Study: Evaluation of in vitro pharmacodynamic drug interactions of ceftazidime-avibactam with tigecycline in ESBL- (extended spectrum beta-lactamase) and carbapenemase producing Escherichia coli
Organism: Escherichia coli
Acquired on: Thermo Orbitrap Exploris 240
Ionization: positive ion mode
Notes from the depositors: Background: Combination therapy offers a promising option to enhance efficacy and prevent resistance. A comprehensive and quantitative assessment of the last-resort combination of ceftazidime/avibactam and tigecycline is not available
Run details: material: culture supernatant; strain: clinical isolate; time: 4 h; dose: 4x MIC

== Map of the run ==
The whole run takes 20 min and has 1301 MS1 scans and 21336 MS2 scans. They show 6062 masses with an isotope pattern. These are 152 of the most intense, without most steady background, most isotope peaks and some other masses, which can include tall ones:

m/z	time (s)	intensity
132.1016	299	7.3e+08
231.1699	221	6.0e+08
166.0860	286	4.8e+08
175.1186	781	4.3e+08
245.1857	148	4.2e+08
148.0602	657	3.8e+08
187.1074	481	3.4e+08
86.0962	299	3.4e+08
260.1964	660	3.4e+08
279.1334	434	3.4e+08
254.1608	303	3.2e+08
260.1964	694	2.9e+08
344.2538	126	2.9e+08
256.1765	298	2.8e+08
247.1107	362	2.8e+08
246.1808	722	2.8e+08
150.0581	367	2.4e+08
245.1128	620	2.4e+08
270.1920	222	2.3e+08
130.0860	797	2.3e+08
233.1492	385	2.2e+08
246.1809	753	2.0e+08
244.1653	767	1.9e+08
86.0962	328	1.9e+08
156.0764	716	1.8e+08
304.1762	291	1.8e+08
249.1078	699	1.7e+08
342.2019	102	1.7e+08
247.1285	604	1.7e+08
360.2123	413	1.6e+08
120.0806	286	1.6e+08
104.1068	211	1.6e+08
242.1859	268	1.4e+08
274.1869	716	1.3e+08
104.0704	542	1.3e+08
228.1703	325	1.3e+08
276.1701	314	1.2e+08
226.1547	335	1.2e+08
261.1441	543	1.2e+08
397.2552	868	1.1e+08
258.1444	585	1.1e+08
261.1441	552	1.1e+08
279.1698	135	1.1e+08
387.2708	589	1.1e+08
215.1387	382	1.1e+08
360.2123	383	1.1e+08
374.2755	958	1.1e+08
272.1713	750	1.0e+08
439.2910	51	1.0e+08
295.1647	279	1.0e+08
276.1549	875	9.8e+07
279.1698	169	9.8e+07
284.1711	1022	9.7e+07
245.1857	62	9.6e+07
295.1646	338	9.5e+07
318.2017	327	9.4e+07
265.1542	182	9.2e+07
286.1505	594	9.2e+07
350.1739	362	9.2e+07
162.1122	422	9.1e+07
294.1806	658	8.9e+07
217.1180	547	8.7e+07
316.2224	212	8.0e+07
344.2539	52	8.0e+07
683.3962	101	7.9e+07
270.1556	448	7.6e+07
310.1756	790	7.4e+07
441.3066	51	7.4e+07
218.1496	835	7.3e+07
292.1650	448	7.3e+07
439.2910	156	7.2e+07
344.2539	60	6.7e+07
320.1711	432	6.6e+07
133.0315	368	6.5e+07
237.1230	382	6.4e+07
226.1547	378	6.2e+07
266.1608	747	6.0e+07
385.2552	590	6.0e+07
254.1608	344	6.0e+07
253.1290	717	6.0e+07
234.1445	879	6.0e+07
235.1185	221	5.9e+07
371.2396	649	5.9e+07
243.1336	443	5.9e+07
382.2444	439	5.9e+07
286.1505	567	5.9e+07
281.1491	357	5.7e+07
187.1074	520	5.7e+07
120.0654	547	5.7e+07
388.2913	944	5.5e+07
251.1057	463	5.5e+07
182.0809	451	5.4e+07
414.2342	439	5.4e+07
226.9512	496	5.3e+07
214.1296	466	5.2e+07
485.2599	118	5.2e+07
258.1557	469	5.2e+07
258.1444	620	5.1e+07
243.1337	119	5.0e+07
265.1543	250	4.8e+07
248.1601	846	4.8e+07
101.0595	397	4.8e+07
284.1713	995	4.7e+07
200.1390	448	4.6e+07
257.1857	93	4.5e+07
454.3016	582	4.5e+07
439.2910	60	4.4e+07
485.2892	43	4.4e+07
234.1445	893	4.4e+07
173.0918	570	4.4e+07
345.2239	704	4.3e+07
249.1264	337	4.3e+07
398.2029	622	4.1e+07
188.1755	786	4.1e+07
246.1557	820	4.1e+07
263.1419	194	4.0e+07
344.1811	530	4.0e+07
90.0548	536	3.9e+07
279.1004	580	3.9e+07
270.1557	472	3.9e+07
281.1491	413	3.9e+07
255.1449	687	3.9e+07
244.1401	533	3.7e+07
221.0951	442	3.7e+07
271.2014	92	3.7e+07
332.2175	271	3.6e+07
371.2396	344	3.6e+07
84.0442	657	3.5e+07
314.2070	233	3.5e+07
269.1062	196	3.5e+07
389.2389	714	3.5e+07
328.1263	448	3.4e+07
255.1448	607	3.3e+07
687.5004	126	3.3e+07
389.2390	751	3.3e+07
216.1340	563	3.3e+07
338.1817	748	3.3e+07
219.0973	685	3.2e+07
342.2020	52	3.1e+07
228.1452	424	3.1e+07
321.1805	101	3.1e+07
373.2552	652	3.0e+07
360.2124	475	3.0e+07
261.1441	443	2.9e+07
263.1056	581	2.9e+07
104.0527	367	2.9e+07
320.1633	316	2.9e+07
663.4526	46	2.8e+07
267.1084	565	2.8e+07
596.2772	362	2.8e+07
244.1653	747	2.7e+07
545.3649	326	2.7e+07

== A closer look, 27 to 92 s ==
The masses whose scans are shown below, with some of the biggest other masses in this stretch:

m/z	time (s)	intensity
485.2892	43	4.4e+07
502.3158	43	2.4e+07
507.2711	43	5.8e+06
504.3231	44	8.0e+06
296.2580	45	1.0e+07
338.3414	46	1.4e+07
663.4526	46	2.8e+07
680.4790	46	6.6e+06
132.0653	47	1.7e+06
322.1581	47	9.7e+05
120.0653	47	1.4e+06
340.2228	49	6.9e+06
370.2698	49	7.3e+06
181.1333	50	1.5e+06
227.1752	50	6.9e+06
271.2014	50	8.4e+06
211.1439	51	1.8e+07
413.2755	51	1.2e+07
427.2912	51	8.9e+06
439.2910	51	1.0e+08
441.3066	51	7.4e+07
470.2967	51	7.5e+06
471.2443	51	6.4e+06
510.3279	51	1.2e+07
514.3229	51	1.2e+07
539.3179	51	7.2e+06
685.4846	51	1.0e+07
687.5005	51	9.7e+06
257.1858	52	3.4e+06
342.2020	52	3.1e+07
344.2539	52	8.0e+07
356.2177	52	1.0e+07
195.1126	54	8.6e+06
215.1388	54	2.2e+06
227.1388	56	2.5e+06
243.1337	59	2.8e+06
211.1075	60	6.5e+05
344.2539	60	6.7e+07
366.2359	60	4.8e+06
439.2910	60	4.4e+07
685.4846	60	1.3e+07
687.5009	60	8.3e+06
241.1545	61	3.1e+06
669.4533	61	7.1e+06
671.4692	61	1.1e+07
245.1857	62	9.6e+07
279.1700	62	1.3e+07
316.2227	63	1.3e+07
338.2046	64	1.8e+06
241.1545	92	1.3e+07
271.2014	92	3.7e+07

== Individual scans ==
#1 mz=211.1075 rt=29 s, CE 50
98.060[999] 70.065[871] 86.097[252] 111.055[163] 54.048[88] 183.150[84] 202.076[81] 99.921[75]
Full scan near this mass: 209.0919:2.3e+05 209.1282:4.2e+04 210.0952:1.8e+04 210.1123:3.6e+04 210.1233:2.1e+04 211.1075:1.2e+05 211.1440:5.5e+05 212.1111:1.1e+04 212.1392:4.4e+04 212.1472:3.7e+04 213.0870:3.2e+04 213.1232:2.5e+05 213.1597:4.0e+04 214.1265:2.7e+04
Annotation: The ion is C10H15N2O3+. Estimated probability 0.99.
Candidates for C10H14N2O3 [M+H]+, with the chance of each: Cyclic-Pro-hyp, O=C1C2CC(O)CN2C(=O)C2CCCN12 (11%) | not listed (89%)
Peaks: 111.055 = C5H7N2O+ loss of C5H8O2 | 98.060 = C5H8NO+ loss of C5H7NO2 | 86.097 = C5H12N+ loss of C5H3NO3 | 70.065 = C4H8N+ loss of C6H7NO3

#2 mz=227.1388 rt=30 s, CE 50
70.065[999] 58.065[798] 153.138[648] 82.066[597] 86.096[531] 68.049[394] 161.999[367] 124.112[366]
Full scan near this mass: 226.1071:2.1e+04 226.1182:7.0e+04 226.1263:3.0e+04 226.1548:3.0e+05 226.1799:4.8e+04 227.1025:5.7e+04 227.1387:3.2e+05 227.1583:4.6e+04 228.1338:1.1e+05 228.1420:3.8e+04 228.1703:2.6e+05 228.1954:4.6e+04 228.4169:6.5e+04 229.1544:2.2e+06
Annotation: Ion formula probably C11H19N2O3+. Estimated probability 0.68.
Peaks: 153.138 = C9H17N2+ loss of C2H2O3 | 124.112 = C8H14N+ loss of C3H5NO3 | 86.096 = C5H12N+ loss of C6H7NO3 | 82.066 = C5H8N+ loss of C6H11NO3 | 70.065 = C4H8N+ loss of C7H11NO3 | 68.049 = C4H6N+ loss of C7H13NO3 | 58.065 = C3H8N+ loss of C8H11NO3

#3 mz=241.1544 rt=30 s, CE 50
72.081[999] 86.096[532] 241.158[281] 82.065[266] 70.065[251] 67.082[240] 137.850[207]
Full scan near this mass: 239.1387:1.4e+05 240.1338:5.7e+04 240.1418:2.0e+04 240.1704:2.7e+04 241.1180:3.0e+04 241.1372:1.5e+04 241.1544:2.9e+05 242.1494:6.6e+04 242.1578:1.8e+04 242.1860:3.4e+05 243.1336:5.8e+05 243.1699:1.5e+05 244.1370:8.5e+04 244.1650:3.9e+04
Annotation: The ion is C12H21N2O3+. Estimated probability 1.00. Class: Carboxylic acids and derivatives.
Peaks: 86.096 = C5H12N+ loss of C7H9NO3 | 82.065 = C5H8N+ loss of C7H13NO3 | 72.081 = C4H10N+ loss of C8H11NO3 | 70.065 = C4H8N+ loss of C8H13NO3

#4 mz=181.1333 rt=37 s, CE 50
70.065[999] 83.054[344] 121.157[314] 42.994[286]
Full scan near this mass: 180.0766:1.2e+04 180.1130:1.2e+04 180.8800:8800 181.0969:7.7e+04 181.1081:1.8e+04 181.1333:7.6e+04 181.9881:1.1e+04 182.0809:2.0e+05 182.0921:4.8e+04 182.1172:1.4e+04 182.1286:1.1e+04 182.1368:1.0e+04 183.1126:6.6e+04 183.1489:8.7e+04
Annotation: C10H17N2O+; most likely C10H16N2O as [M+H]+. No structure assigned. Estimated probability 0.70. The spectrum may be mixed.
Peaks: 70.065 = C4H8N+ loss of C6H9NO

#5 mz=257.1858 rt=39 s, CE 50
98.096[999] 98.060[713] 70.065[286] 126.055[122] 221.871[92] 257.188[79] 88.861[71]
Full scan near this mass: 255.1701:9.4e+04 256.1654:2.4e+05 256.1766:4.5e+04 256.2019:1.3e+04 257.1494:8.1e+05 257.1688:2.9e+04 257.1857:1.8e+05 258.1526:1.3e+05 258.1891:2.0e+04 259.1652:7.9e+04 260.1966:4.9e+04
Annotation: Ion formula probably C13H25N2O3+. Estimated probability 0.83. The spectrum may be mixed.
Peaks: 257.188 = precursor | 126.055 = C6H8NO2+ loss of C7H17NO | 98.096 = C6H12N+ loss of C7H13NO3 | 98.060 = C5H8NO+ loss of C8H17NO2 | 70.065 = C4H8N+ loss of C9H17NO3

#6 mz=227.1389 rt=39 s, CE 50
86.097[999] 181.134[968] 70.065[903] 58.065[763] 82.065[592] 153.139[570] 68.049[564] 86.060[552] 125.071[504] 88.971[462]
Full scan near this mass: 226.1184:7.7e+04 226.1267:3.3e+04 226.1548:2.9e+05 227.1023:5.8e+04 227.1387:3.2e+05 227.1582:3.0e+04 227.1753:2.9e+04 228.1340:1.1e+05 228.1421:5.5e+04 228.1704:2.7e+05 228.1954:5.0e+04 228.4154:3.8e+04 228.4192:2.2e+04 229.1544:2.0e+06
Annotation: C11H19N2O3+; most likely C11H18N2O3 as [M+H]+. No structure assigned. Estimated probability 0.95.
Candidates for C11H18N2O3 [M+H]+, with the chance of each: cyclo(L-Leu-L-4-Hyp), CC(C)CC1NC(=O)C2CC(O)CN2C1=O (12%) | CC(C)CC1NC(=O)C2C(O)CCN2C1=O (10%) | CCC(C)C1NC(=O)C2C(O)CCN2C1=O (7%) | CCC(C)C1NC(=O)C2CCC(O)N2C1=O (4%) | Staphyloamide A, CCC(C)C1NC(=O)C2(O)CCCN2C1=O (4%) | not listed (63%)
Peaks: 181.134 = C10H17N2O+ loss of CH2O2 | 153.139 = C9H17N2+ loss of C2H2O3 | 125.071 = C6H9N2O+ loss of C5H10O2 | 86.097 = C5H12N+ loss of C6H7NO3 | 86.060 = C4H8NO+ loss of C7H11NO2 | 82.065 = C5H8N+ loss of C6H11NO3 | 70.065 = C4H8N+ loss of C7H11NO3 | 68.049 = C4H6N+ loss of C7H13NO3 | 58.065 = C3H8N+ loss of C8H11NO3

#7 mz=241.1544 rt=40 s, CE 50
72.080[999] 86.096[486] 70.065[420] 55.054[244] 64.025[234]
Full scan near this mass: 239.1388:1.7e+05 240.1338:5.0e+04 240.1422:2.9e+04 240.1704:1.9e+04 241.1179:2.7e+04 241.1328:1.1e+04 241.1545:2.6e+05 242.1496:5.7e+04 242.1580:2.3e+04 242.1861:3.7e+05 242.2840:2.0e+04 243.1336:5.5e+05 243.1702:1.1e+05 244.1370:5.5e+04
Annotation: The ion is C12H21N2O3+. Estimated probability 0.94.
Peaks: 86.096 = C5H12N+ loss of C7H9NO3 | 72.080 = C4H10N+ loss of C8H11NO3 | 70.065 = C4H8N+ loss of C8H13NO3 | 55.054 = C4H7+ loss of C8H14N2O3

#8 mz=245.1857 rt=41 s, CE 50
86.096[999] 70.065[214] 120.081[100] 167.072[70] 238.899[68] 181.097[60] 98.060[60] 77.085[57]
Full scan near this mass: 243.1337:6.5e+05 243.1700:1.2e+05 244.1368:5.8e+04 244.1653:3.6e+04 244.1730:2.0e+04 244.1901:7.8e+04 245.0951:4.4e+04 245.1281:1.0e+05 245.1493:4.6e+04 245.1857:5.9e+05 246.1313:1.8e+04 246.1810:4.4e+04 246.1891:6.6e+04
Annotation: [M+H]+ of C12H24N2O3; a weak lead is H-Leu-Ile-OH, CCC(C)C(NC(=O)C(N)CC(C)C)C(=O)O or something close to it. Estimated probability 0.56. Class: Carboxylic acids and derivatives.
Peaks: 120.081 = C8H10N+ | 98.060 = C5H8NO+ loss of C7H17NO2 | 86.096 = C5H12N+ loss of C7H13NO3 | 70.065 = C4H8N+ loss of C8H17NO3

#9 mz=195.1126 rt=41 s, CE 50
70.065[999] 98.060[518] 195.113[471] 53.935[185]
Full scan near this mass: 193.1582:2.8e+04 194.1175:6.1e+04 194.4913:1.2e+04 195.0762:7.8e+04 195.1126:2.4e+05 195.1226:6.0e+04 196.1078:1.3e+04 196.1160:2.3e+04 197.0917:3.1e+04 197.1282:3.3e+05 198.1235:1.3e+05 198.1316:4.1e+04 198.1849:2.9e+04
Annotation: The ion is C10H15N2O2+. Estimated probability 0.99.
Peaks: 195.113 = precursor | 98.060 = C5H8NO+ loss of C5H7NO | 70.065 = C4H8N+ loss of C6H7NO2

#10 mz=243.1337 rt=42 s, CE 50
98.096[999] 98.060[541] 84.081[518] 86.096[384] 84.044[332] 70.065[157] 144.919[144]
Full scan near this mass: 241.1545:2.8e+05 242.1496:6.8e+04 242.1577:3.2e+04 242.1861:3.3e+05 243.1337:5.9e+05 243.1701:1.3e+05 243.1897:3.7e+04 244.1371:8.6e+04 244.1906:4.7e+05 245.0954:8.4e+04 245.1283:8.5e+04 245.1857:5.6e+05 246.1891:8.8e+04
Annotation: The ion is C11H19N2O4+. Estimated probability 0.99.
Peaks: 98.096 = C6H12N+ loss of C5H7NO4 | 98.060 = C5H8NO+ loss of C6H11NO3 | 86.096 = C5H12N+ loss of C6H7NO4 | 84.081 = C5H10N+ loss of C6H9NO4 | 84.044 = C4H6NO+ loss of C7H13NO3 | 70.065 = C4H8N+ loss of C7H11NO4

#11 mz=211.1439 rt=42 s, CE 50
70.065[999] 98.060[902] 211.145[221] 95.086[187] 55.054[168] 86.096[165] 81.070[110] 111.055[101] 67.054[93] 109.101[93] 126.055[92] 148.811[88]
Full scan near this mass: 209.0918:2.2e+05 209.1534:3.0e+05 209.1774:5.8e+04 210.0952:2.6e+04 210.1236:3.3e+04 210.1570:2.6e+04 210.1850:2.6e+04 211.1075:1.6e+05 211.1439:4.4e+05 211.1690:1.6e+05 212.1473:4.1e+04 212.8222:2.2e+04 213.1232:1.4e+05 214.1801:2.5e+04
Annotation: The ion is C11H19N2O2+. Estimated probability 1.00.
Peaks: 211.145 = precursor | 126.055 = C6H8NO2+ loss of C5H11N | 111.055 = C5H7N2O+ loss of C6H12O | 109.101 = C8H13+ loss of C3H6N2O2 | 98.060 = C5H8NO+ loss of C6H11NO | 95.086 = C7H11+ loss of C4H8N2O2 | 86.096 = C5H12N+ loss of C6H7NO2 | 81.070 = C6H9+ loss of C5H10N2O2 | 70.065 = C4H8N+ loss of C7H11NO2 | 67.054 = C5H7+ loss of C6H12N2O2 | 55.054 = C4H7+ loss of C7H12N2O2

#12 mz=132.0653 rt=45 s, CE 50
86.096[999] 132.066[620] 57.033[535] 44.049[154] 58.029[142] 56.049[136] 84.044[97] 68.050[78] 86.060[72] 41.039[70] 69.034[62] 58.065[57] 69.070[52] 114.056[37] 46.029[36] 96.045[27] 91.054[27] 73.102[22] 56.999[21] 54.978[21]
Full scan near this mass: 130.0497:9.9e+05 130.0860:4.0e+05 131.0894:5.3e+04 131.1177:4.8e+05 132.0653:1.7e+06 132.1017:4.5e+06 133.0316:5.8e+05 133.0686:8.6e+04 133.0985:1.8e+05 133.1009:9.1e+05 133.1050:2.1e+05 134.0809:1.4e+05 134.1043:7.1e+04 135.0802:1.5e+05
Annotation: The ion is C5H10NO3+. The spectrum may be mixed.

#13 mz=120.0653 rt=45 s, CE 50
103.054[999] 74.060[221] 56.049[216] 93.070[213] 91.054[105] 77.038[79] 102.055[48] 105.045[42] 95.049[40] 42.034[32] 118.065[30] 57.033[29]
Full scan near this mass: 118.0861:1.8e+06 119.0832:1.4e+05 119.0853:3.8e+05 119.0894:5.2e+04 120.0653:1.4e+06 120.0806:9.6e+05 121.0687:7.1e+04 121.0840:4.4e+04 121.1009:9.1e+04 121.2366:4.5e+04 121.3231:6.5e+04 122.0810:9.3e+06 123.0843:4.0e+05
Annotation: The ion is C4H10NO3+.

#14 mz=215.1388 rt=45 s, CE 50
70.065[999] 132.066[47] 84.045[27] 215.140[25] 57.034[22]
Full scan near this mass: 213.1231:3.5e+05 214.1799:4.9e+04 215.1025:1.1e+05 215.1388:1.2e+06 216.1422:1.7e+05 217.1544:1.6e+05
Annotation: [M+H]+ of C10H18N2O3; probably H-Pro-Val-OH, CC(C)C(NC(=O)C1CCCN1)C(=O)O or a near isomer. Estimated probability 0.77. Class: Carboxylic acids and derivatives.
Peaks: 215.140 = precursor | 132.066 = C5H10NO3+ loss of C5H9N | 70.065 = C4H8N+ loss of C6H11NO3

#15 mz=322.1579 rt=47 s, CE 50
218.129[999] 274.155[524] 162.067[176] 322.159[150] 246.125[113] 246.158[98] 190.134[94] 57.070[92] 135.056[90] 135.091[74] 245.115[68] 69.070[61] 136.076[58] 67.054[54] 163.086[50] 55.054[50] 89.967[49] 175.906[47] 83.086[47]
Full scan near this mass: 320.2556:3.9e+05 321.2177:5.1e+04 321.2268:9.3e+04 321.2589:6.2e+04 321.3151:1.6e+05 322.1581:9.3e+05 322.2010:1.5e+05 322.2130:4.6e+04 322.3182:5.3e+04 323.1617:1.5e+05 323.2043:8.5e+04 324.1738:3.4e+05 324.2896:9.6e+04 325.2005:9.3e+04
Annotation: C16H24N3O2S+ fits the precursor's mass; [M+H]+ of C16H23N3O2S. Structure not assigned.
Peaks: 322.159 = precursor | 274.155 = C15H20N3O2+ loss of CH4S | 218.129 = C12H16N3O+ loss of C4H8OS | 190.134 = C11H16N3+ loss of C5H8O2S | 163.086 = C9H11N2O+ loss of C7H13NOS | 162.067 = C8H8N3O+ loss of C8H16OS | 136.076 = C8H10NO+ loss of C8H14N2OS | 135.091 = C8H11N2+ loss of C8H13NO2S | 135.056 = C7H7N2O+ loss of C9H17NOS | 83.086 = C6H11+ | 69.070 = C5H9+ | 67.054 = C5H7+ | 57.070 = C4H9+ | 55.054 = C4H7+

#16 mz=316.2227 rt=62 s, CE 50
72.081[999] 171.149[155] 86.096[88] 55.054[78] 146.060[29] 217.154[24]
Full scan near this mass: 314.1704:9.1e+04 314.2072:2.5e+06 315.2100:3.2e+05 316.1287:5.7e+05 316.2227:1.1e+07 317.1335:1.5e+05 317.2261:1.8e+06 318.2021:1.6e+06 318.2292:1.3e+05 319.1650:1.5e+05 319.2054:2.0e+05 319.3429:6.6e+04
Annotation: [M+H]+ of C15H29N3O4; probably CC(C)C(N)C(=O)NC(C(=O)NC(C(=O)O)C(C)C)C(C)C or a near isomer. Estimated probability 0.77.
Peaks: 171.149 = C9H19N2O+ loss of C6H11NO3 | 86.096 = C5H12N+ | 72.081 = C4H10N+ | 55.054 = C4H7+

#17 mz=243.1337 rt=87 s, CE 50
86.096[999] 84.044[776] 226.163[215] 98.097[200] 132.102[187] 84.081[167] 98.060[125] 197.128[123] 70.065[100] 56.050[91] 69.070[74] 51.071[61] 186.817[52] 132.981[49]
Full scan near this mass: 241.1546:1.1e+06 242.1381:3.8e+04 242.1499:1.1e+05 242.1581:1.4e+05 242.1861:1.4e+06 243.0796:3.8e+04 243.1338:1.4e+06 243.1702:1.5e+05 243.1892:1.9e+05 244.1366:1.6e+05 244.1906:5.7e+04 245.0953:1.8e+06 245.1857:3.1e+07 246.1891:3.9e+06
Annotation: The ion is C11H19N2O4+. Estimated probability 1.00.
Peaks: 197.128 = C10H17N2O2+ loss of CH2O2 | 132.102 = C6H14NO2+ loss of C5H5NO2 | 98.097 = C6H12N+ loss of C5H7NO4 | 98.060 = C5H8NO+ loss of C6H11NO3 | 86.096 = C5H12N+ loss of C6H7NO4 | 84.081 = C5H10N+ loss of C6H9NO4 | 84.044 = C4H6NO+ loss of C7H13NO3 | 70.065 = C4H8N+ loss of C7H11NO4 | 69.070 = C5H9+ loss of C6H10N2O4 | 56.050 = C3H6N+ loss of C8H13NO4

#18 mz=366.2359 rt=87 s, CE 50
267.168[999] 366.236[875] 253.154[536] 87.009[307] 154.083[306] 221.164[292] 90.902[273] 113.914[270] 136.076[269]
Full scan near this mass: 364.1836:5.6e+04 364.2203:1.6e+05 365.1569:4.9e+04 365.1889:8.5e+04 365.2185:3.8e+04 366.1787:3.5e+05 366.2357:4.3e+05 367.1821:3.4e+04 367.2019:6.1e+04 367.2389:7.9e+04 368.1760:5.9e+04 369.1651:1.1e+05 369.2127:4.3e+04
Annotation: C17H33N3NaO4+; most likely C17H33N3O4 as [M+Na]+. No structure assigned. Estimated probability 0.93.
Peaks: 366.236 = precursor | 267.168 = C12H24N2NaO3+ loss of C5H9NO | 253.154 = C13H21N2O3+ | 221.164 = C13H21N2O+ | 136.076 = C8H10NO+

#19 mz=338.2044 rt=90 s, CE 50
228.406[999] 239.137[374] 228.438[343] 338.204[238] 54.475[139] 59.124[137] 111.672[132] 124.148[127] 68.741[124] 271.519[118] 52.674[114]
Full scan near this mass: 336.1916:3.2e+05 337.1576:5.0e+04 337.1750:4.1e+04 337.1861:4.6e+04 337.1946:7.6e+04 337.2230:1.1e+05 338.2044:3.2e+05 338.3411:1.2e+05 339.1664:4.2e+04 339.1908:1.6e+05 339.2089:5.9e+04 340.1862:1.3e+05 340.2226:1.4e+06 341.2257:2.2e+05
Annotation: This mass peaks at the same time as that of scan 16, and the two masses fit one molecule, C15H29N3O4, as [M+H]+ there and [M+Na]+ here. That would make the ion C15H29N3NaO4+.

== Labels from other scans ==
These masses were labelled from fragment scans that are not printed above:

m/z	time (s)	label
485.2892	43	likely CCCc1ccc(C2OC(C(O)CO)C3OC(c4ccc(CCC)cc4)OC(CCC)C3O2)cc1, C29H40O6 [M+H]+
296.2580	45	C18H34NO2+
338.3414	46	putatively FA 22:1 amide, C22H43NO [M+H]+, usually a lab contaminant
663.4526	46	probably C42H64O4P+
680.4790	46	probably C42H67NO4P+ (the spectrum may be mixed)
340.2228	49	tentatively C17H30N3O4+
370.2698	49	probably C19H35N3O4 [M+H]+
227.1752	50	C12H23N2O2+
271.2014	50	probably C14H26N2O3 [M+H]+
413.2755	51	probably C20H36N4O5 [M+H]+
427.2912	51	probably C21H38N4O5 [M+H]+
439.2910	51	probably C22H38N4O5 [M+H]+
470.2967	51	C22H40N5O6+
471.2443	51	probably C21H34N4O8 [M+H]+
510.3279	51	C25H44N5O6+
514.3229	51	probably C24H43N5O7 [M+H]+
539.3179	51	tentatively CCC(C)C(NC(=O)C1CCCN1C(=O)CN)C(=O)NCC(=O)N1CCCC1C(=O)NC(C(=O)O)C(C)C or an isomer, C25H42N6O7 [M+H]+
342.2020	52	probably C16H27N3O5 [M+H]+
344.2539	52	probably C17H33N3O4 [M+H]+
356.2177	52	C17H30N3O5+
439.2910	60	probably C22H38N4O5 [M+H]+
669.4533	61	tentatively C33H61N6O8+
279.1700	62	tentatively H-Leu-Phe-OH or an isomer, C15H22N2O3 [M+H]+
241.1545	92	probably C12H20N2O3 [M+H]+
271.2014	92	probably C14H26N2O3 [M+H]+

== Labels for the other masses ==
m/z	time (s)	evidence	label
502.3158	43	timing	probably [M+NH4]+ of the molecule that gives 485.2892 (C29H40O6)
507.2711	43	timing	probably [M+Na]+ of the molecule that gives 485.2892 (C29H40O6)
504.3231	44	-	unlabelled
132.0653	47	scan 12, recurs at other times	probably C5H10NO3+ (the spectrum may be mixed) (perhaps background, or a peak's tail)
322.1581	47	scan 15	probably C16H23N3O2S [M+H]+
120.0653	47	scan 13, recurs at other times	probably C4H10NO3+ (perhaps background, or a peak's tail)
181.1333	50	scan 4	probably C10H16N2O [M+H]+ (the spectrum may be mixed)
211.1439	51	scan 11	C11H19N2O2+
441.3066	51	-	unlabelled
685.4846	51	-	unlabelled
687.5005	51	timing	probably [2M+H]+ of the molecule that gives 344.2539 (C17H33N3O4)
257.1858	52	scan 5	tentatively C13H25N2O3+ (the spectrum may be mixed)
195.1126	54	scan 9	C10H15N2O2+
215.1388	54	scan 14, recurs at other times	likely H-Pro-Val-OH or an isomer, C10H18N2O3 [M+H]+ (perhaps background, or a peak's tail)
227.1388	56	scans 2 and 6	probably C11H18N2O3 [M+H]+
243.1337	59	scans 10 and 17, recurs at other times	C11H19N2O4+ (perhaps background, or a peak's tail)
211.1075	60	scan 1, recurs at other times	C10H15N2O3+ (perhaps background, or a peak's tail)
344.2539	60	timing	probably [M+H]+ of the molecule that gives 366.2359 (C17H33N3O4)
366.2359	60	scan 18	probably C17H33N3O4 [M+Na]+
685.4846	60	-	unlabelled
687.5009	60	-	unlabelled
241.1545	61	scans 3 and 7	C12H21N2O3+
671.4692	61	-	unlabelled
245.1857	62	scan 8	tentatively H-Leu-Ile-OH or an isomer, C12H24N2O3 [M+H]+
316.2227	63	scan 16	likely CC(C)C(N)C(=O)NC(C(=O)NC(C(=O)O)C(C)C)C(C)C or an isomer, C15H29N3O4 [M+H]+
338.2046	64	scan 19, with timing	probably [M+Na]+ of the molecule that gives 316.2227 (likely CC(C)C(N)C(=O)NC(C(=O)NC(C(=O)O)C(C)C)C(C)C or an isomer)

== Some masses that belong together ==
- At 43 s, 3 masses probably come from one molecule, likely CCCc1ccc(C2OC(C(O)CO)C3OC(c4ccc(CCC)cc4)OC(CCC)C3O2)cc1 (C29H40O6): 485.2892 [M+H]+, 507.2711 [M+Na]+ and 502.3158 [M+NH4]+.
- At 52 s, 2 masses probably come from one molecule, C17H33N3O4: 344.2539 [M+H]+ and 687.5005 [2M+H]+.
- At 60 s, 2 masses probably come from one molecule, C17H33N3O4: 366.2359 [M+Na]+ and 344.2539 [M+H]+.
- At 63 s, 2 masses probably come from one molecule, likely CC(C)C(N)C(=O)NC(C(=O)NC(C(=O)O)C(C)C)C(C)C or an isomer (C15H29N3O4): 316.2227 [M+H]+ and 338.2046 [M+Na]+.